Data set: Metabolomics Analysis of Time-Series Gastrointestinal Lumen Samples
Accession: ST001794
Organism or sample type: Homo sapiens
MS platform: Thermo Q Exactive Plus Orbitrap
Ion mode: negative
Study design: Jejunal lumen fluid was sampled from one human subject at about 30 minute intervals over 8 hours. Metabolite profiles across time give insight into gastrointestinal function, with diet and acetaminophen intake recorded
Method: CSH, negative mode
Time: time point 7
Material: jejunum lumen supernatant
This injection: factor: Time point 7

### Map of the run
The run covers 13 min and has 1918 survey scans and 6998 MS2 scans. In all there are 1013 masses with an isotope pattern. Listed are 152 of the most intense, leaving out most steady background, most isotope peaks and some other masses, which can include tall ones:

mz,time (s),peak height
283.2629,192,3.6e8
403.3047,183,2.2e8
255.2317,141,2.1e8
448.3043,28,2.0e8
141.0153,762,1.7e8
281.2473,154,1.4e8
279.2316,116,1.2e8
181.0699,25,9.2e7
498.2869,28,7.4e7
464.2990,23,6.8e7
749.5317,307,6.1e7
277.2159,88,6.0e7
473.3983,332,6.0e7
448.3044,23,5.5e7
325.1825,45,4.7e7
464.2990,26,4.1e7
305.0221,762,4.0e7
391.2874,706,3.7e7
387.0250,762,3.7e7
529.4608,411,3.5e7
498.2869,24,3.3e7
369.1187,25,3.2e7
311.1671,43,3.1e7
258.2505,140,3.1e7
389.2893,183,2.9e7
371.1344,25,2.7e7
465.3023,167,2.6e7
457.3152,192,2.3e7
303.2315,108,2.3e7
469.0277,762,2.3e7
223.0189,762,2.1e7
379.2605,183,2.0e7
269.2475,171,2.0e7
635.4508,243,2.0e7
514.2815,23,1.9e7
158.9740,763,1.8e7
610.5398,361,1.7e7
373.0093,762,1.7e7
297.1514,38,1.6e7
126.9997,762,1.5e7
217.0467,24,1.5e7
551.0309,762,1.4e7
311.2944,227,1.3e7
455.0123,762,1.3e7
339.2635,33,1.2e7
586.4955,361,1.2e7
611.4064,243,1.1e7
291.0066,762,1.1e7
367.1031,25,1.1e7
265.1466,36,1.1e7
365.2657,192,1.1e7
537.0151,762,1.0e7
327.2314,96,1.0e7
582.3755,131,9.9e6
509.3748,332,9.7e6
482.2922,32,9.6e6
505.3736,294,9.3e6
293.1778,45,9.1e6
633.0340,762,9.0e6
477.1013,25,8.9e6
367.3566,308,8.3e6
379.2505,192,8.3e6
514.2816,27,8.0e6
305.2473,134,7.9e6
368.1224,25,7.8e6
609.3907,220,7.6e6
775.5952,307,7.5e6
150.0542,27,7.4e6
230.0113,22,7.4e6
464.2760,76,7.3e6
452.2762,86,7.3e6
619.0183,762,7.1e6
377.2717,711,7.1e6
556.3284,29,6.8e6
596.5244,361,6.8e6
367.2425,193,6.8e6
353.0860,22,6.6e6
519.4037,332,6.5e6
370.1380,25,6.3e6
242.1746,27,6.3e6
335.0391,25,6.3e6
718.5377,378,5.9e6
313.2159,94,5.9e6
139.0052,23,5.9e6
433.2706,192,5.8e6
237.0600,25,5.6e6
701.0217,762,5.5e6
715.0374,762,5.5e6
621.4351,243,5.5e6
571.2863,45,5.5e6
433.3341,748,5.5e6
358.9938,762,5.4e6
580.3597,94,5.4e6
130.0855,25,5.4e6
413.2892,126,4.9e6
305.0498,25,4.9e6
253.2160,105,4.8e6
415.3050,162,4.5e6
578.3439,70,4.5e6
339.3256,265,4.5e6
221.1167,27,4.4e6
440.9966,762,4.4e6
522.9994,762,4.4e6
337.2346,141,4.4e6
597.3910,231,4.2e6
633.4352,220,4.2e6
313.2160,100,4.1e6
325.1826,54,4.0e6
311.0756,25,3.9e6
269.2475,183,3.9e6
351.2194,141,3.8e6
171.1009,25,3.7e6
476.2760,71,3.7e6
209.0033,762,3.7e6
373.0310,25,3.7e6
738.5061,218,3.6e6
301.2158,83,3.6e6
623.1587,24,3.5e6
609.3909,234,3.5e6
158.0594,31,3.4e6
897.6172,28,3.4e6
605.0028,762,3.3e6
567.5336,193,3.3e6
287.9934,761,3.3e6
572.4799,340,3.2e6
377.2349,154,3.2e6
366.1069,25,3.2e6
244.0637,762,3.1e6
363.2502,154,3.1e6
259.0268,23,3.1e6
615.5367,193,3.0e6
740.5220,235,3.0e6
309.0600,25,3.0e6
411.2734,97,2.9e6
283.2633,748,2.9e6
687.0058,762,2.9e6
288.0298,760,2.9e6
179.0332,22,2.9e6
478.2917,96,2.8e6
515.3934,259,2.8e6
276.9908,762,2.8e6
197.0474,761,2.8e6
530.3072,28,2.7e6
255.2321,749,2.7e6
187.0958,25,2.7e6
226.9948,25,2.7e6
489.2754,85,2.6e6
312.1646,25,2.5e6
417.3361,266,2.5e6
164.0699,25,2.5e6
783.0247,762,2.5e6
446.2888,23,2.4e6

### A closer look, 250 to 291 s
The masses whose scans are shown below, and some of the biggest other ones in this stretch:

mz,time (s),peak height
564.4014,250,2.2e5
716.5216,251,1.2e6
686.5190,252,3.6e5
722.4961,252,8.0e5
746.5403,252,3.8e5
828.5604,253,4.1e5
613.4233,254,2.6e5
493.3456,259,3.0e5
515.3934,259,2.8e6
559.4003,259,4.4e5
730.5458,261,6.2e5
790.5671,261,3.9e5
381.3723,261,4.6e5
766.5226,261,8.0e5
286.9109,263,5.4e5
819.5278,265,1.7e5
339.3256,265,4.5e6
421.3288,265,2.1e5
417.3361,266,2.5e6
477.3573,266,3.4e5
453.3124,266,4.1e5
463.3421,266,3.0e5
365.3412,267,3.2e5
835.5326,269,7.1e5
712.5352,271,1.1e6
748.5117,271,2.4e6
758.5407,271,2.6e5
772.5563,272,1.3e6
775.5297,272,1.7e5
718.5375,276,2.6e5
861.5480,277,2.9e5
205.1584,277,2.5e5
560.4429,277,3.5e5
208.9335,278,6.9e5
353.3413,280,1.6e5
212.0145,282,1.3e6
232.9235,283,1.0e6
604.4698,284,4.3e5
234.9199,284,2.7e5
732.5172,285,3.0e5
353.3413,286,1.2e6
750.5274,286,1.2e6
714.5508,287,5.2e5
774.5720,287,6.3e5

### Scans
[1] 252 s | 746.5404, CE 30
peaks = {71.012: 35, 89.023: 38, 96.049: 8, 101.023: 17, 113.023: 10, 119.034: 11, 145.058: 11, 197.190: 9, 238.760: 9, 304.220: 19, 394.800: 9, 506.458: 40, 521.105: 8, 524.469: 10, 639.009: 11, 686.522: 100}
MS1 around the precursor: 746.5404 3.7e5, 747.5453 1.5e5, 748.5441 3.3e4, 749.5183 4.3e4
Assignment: Ion formula C44H76NO6S-; adduct and structure open. A better scan would help confirm this.

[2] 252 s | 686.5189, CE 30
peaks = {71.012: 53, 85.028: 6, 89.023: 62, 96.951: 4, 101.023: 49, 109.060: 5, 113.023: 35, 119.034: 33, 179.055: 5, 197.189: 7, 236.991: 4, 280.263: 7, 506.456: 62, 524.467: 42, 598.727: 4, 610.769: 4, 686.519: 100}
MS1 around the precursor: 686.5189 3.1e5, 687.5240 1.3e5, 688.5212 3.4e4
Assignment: Appears at about the same time as scan 1, and together they fit one molecule, C42H73NO4S, as [M+CH3COO]- there and [M-H]- here. Without that clue: Losses from the precursor: C6H10O5 to 524.467, C6H12O6 to 506.456.

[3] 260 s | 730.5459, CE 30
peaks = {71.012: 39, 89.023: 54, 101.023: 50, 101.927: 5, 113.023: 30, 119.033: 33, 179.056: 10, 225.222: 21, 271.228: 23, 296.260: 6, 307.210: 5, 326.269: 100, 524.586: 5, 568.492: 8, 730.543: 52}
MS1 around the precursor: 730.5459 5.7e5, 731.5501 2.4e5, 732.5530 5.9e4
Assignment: Ion formula probably C40H76NO10-. This ion alone may not settle the call.

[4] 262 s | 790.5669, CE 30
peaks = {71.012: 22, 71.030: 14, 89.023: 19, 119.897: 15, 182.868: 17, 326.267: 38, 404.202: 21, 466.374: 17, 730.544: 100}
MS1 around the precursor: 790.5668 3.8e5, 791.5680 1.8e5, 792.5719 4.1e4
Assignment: Appears at about the same time as scan 3, and the two masses fit one molecule, C40H77NO10, as [M-H]- there and [M+CH3COO]- here. Likely the lipid HexCer 34:1;O4 (C40H77NO10, [M+CH3COO]-). Estimated probability 0.72.
Peak formulas, by exact mass: 730.544 C40H76NO10-; 466.374 C24H52NO7-; 404.202 C19H32O9-•; 326.267 C19H36NO3-

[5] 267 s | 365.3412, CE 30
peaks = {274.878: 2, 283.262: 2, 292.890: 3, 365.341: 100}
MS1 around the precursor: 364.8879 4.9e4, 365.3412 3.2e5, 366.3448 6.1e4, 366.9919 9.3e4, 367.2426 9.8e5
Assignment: Ion formula probably C24H45O2-.

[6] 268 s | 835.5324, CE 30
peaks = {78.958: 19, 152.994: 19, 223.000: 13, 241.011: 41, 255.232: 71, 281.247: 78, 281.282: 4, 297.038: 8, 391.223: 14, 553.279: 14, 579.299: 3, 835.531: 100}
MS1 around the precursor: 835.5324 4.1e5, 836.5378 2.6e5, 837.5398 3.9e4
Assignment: Lipid: PI 16:0_18:1 (C43H81O13P, [M-H]-).
Peak formulas, by exact mass: 835.531 C43H80O13P- (precursor); 553.279 C25H46O11P-; 297.038 C16H9O6-; 281.282 C19H37O-; 281.247 C18H33O2-; 255.232 C16H31O2-; 241.011 C6H10O8P-; 223.000 C6H8O7P-; 152.994 C3H6O5P-; 78.958 O3P-

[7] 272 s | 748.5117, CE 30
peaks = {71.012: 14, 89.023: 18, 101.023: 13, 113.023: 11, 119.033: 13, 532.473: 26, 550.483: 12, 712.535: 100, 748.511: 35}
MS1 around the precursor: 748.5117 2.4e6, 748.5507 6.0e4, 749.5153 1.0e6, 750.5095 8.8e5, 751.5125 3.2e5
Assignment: C40H75ClNO9-; most likely C40H75NO9 as [M+Cl]-. No structure assigned. Estimated probability 0.94. Likely class: Sphingolipids.
Peak formulas, by exact mass: 748.511 C40H75ClNO9- (precursor); 712.535 C40H74NO9-; 550.483 C34H64NO4-; 532.473 C34H62NO3-; 113.023 C5H5O3-

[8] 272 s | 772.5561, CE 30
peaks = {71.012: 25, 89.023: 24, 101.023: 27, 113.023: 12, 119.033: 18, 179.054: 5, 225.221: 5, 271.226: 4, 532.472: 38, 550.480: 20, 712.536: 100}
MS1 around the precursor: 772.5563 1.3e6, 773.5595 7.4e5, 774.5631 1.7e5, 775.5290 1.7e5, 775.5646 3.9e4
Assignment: Elutes with scan 7, and the two masses fit one molecule, C40H75NO9, as [M+Cl]- there and [M+CH3COO]- here. Lipid HexCer 34:2;O3 (C40H75NO9, [M+CH3COO]-); chains and positions are not fixed. Estimated probability 0.97.
Peak formulas, by exact mass: 712.536 C40H74NO9-; 550.480 C34H64NO4-; 532.472 C34H62NO3-; 271.226 C16H31O3-; 225.221 C15H29O-; 119.033 C4H7O4-; 101.023 C4H5O3-

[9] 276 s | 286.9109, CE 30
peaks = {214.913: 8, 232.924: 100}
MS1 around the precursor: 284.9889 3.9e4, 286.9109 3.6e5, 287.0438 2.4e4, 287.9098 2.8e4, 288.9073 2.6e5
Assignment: Reads as inorganic or metal-containing ion. A better scan would help confirm this. Estimated probability 0.78.

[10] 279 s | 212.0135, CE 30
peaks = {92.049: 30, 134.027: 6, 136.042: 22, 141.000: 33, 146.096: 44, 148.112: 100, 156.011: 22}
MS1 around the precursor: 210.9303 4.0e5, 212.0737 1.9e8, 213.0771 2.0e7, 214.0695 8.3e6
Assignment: Unassigned. The spectrum may be mixed.

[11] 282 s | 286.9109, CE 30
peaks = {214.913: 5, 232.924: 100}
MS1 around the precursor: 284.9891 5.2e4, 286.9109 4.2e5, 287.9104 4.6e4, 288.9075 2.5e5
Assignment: Reads as metal adduct ion. Estimated probability 0.62.

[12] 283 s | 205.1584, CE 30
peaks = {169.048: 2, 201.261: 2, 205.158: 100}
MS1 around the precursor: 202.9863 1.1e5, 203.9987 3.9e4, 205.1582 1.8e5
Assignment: Ion formula probably C14H21O-. A better scan would help confirm this.

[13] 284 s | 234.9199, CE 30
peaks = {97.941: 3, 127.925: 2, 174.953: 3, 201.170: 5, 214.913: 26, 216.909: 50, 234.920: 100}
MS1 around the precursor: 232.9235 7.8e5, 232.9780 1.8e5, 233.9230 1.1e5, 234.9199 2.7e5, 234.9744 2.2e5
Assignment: Reads as inorganic or metal-containing ion. A better scan would help confirm this. Estimated probability 0.77.

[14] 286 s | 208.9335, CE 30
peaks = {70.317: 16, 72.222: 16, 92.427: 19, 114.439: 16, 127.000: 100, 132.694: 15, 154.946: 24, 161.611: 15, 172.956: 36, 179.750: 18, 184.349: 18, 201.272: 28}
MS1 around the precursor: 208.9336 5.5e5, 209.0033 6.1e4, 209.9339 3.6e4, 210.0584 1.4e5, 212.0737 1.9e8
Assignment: Ion formula probably C7H4Cl3O-. A better scan would help confirm this. Some main peaks are unassigned, so the spectrum may be mixed.

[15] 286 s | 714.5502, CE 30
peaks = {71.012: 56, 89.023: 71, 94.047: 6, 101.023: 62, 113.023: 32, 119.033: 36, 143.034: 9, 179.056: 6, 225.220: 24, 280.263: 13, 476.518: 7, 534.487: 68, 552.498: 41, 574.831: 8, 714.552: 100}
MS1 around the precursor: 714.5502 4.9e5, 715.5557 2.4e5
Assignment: C40H76NO9-; most likely C40H77NO9 as [M-H]-. No structure assigned. Estimated probability 0.98. Likely class: Sphingolipids.
Peak formulas, by exact mass: 714.552 C40H76NO9- (precursor); 552.498 C34H66NO4-; 534.487 C34H64NO3-; 476.518 C33H66N-; 280.263 C18H34NO-; 225.220 C15H29O-; 179.056 C6H11O6-; 143.034 C6H7O4-; 113.023 C5H5O3-; 89.023 C3H5O3-

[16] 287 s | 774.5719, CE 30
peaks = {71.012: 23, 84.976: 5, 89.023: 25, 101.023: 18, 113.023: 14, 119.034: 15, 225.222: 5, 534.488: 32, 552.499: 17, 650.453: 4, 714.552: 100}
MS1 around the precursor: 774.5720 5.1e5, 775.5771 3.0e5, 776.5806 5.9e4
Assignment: Appears at about the same time as scan 15, and together they fit one molecule, C40H77NO9, as [M-H]- there and [M+CH3COO]- here. C40H77NO9, [M+CH3COO]-: HexCer 34:1;O3 or an isomer (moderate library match). Compound class: hexosylceramide.
Peak formulas, by exact mass: 714.552 C40H76NO9-; 552.499 C34H66NO4-; 534.488 C34H64NO3-; 225.222 C15H29O-; 119.034 C4H7O4-; 113.023 C5H5O3-; 101.023 C4H5O3-

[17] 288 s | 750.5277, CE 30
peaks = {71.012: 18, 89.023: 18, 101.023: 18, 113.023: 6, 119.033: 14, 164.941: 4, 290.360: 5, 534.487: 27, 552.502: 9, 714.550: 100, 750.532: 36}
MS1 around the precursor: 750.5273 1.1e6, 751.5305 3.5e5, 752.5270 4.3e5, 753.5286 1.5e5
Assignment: Elutes with scan 16, and the two masses fit one molecule, C40H77NO9, as [M+CH3COO]- there and [M+Cl]- here. So this ion is probably C40H77ClNO9-.
Peak formulas, by exact mass: 750.532 C40H77ClNO9- (precursor); 714.550 C40H76NO9-; 534.487 C34H64NO3-; 119.033 C4H7O4-; 113.023 C5H5O3-; 101.023 C4H5O3-

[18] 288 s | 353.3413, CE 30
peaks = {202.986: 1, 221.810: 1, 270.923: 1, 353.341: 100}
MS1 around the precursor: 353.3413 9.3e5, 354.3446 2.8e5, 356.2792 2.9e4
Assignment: Ion formula probably C23H45O2-.

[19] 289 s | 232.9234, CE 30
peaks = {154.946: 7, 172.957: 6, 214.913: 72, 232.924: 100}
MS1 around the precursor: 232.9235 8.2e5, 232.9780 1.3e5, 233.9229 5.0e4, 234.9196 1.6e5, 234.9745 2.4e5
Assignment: Reads as inorganic or metal-containing ion. Estimated probability 0.80.

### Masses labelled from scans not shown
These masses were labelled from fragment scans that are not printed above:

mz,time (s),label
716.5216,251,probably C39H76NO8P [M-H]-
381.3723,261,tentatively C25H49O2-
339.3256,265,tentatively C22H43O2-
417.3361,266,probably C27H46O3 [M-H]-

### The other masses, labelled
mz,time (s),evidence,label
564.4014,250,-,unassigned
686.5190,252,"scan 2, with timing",probably [M-H]- of the molecule that gives 746.5403 (C42H73NO4S)
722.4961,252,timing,probably [M+Cl]- of the molecule that gives 746.5403 (C42H73NO4S)
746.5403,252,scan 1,"probably C44H76NO6S-, which with 686.5190 and 722.4961 fits [M+CH3COO]- of C42H73NO4S"
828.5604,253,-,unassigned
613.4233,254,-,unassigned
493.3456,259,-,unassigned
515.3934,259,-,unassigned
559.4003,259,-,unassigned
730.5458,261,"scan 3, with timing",probably [M-H]- of the molecule that gives 790.5671 (likely HexCer 34:1;O4)
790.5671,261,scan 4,"likely HexCer 34:1;O4, C40H77NO10 [M+CH3COO]-"
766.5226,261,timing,probably [M+Cl]- of the molecule that gives 790.5671 (likely HexCer 34:1;O4)
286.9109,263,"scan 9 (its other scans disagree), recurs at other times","probably an inorganic or metal-containing ion (perhaps background, or a peak's tail)"
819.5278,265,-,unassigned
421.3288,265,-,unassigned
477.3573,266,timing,probably [M+CH3COO]- of the molecule that gives 417.3361 (C27H46O3)
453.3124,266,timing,probably [M+Cl]- of the molecule that gives 417.3361 (C27H46O3)
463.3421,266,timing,probably [M+HCOO]- of the molecule that gives 417.3361 (C27H46O3)
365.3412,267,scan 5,tentatively C24H45O2-
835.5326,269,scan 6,"PI 16:0_18:1, C43H81O13P [M-H]-"
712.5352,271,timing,probably [M-H]- of the molecule that gives 772.5563 (HexCer 34:2;O3)
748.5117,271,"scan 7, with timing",probably [M+Cl]- of the molecule that gives 772.5563 (HexCer 34:2;O3)
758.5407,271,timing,probably [M+HCOO]- of the molecule that gives 772.5563 (HexCer 34:2;O3)
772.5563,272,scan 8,"HexCer 34:2;O3, C40H75NO9 [M+CH3COO]-"
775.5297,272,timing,probably [M+NO3]- of the molecule that gives 772.5563 (HexCer 34:2;O3)
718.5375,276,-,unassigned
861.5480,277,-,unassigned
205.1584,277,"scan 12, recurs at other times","tentatively C14H21O- (perhaps background, or a peak's tail)"
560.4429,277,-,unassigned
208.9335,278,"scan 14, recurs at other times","tentatively C7H4Cl3O- (the spectrum may be mixed) (perhaps background, or a peak's tail)"
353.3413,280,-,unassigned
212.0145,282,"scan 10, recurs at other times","unassigned (perhaps background, or a peak's tail)"
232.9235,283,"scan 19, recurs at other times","probably an inorganic or metal-containing ion (perhaps background, or a peak's tail)"
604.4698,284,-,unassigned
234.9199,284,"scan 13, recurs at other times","probably an inorganic or metal-containing ion (perhaps background, or a peak's tail)"
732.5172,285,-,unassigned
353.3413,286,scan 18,tentatively C23H45O2-
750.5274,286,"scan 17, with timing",probably [M+Cl]- of the molecule that gives 774.5720 (tentatively HexCer 34:1;O3 or an isomer)
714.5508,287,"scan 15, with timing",probably [M-H]- of the molecule that gives 774.5720 (tentatively HexCer 34:1;O3 or an isomer)
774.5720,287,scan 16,"tentatively HexCer 34:1;O3 or an isomer, C40H77NO9 [M+CH3COO]-"

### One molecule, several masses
- At 252 s, 3 masses probably come from one molecule, C42H73NO4S: 746.5403 [M+CH3COO]-, 686.5190 [M-H]- and 722.4961 [M+Cl]-.
- At 261 s, 3 masses probably come from one molecule, likely HexCer 34:1;O4 (C40H77NO10): 790.5671 [M+CH3COO]-, 730.5458 [M-H]- and 766.5226 [M+Cl]-.
- At 266 s, 4 masses probably come from one molecule, C27H46O3: 417.3361 [M-H]-, 463.3421 [M+HCOO]-, 477.3573 [M+CH3COO]- and 453.3124 [M+Cl]-.
- At 272 s, 5 masses probably come from one molecule, HexCer 34:2;O3 (C40H75NO9): 772.5563 [M+CH3COO]-, 712.5352 [M-H]-, 758.5407 [M+HCOO]-, 748.5117 [M+Cl]- and 775.5297 [M+NO3]-.
- At 287 s, 3 masses probably come from one molecule, tentatively HexCer 34:1;O3 or an isomer (C40H77NO9): 774.5720 [M+CH3COO]-, 714.5508 [M-H]- and 750.5274 [M+Cl]-.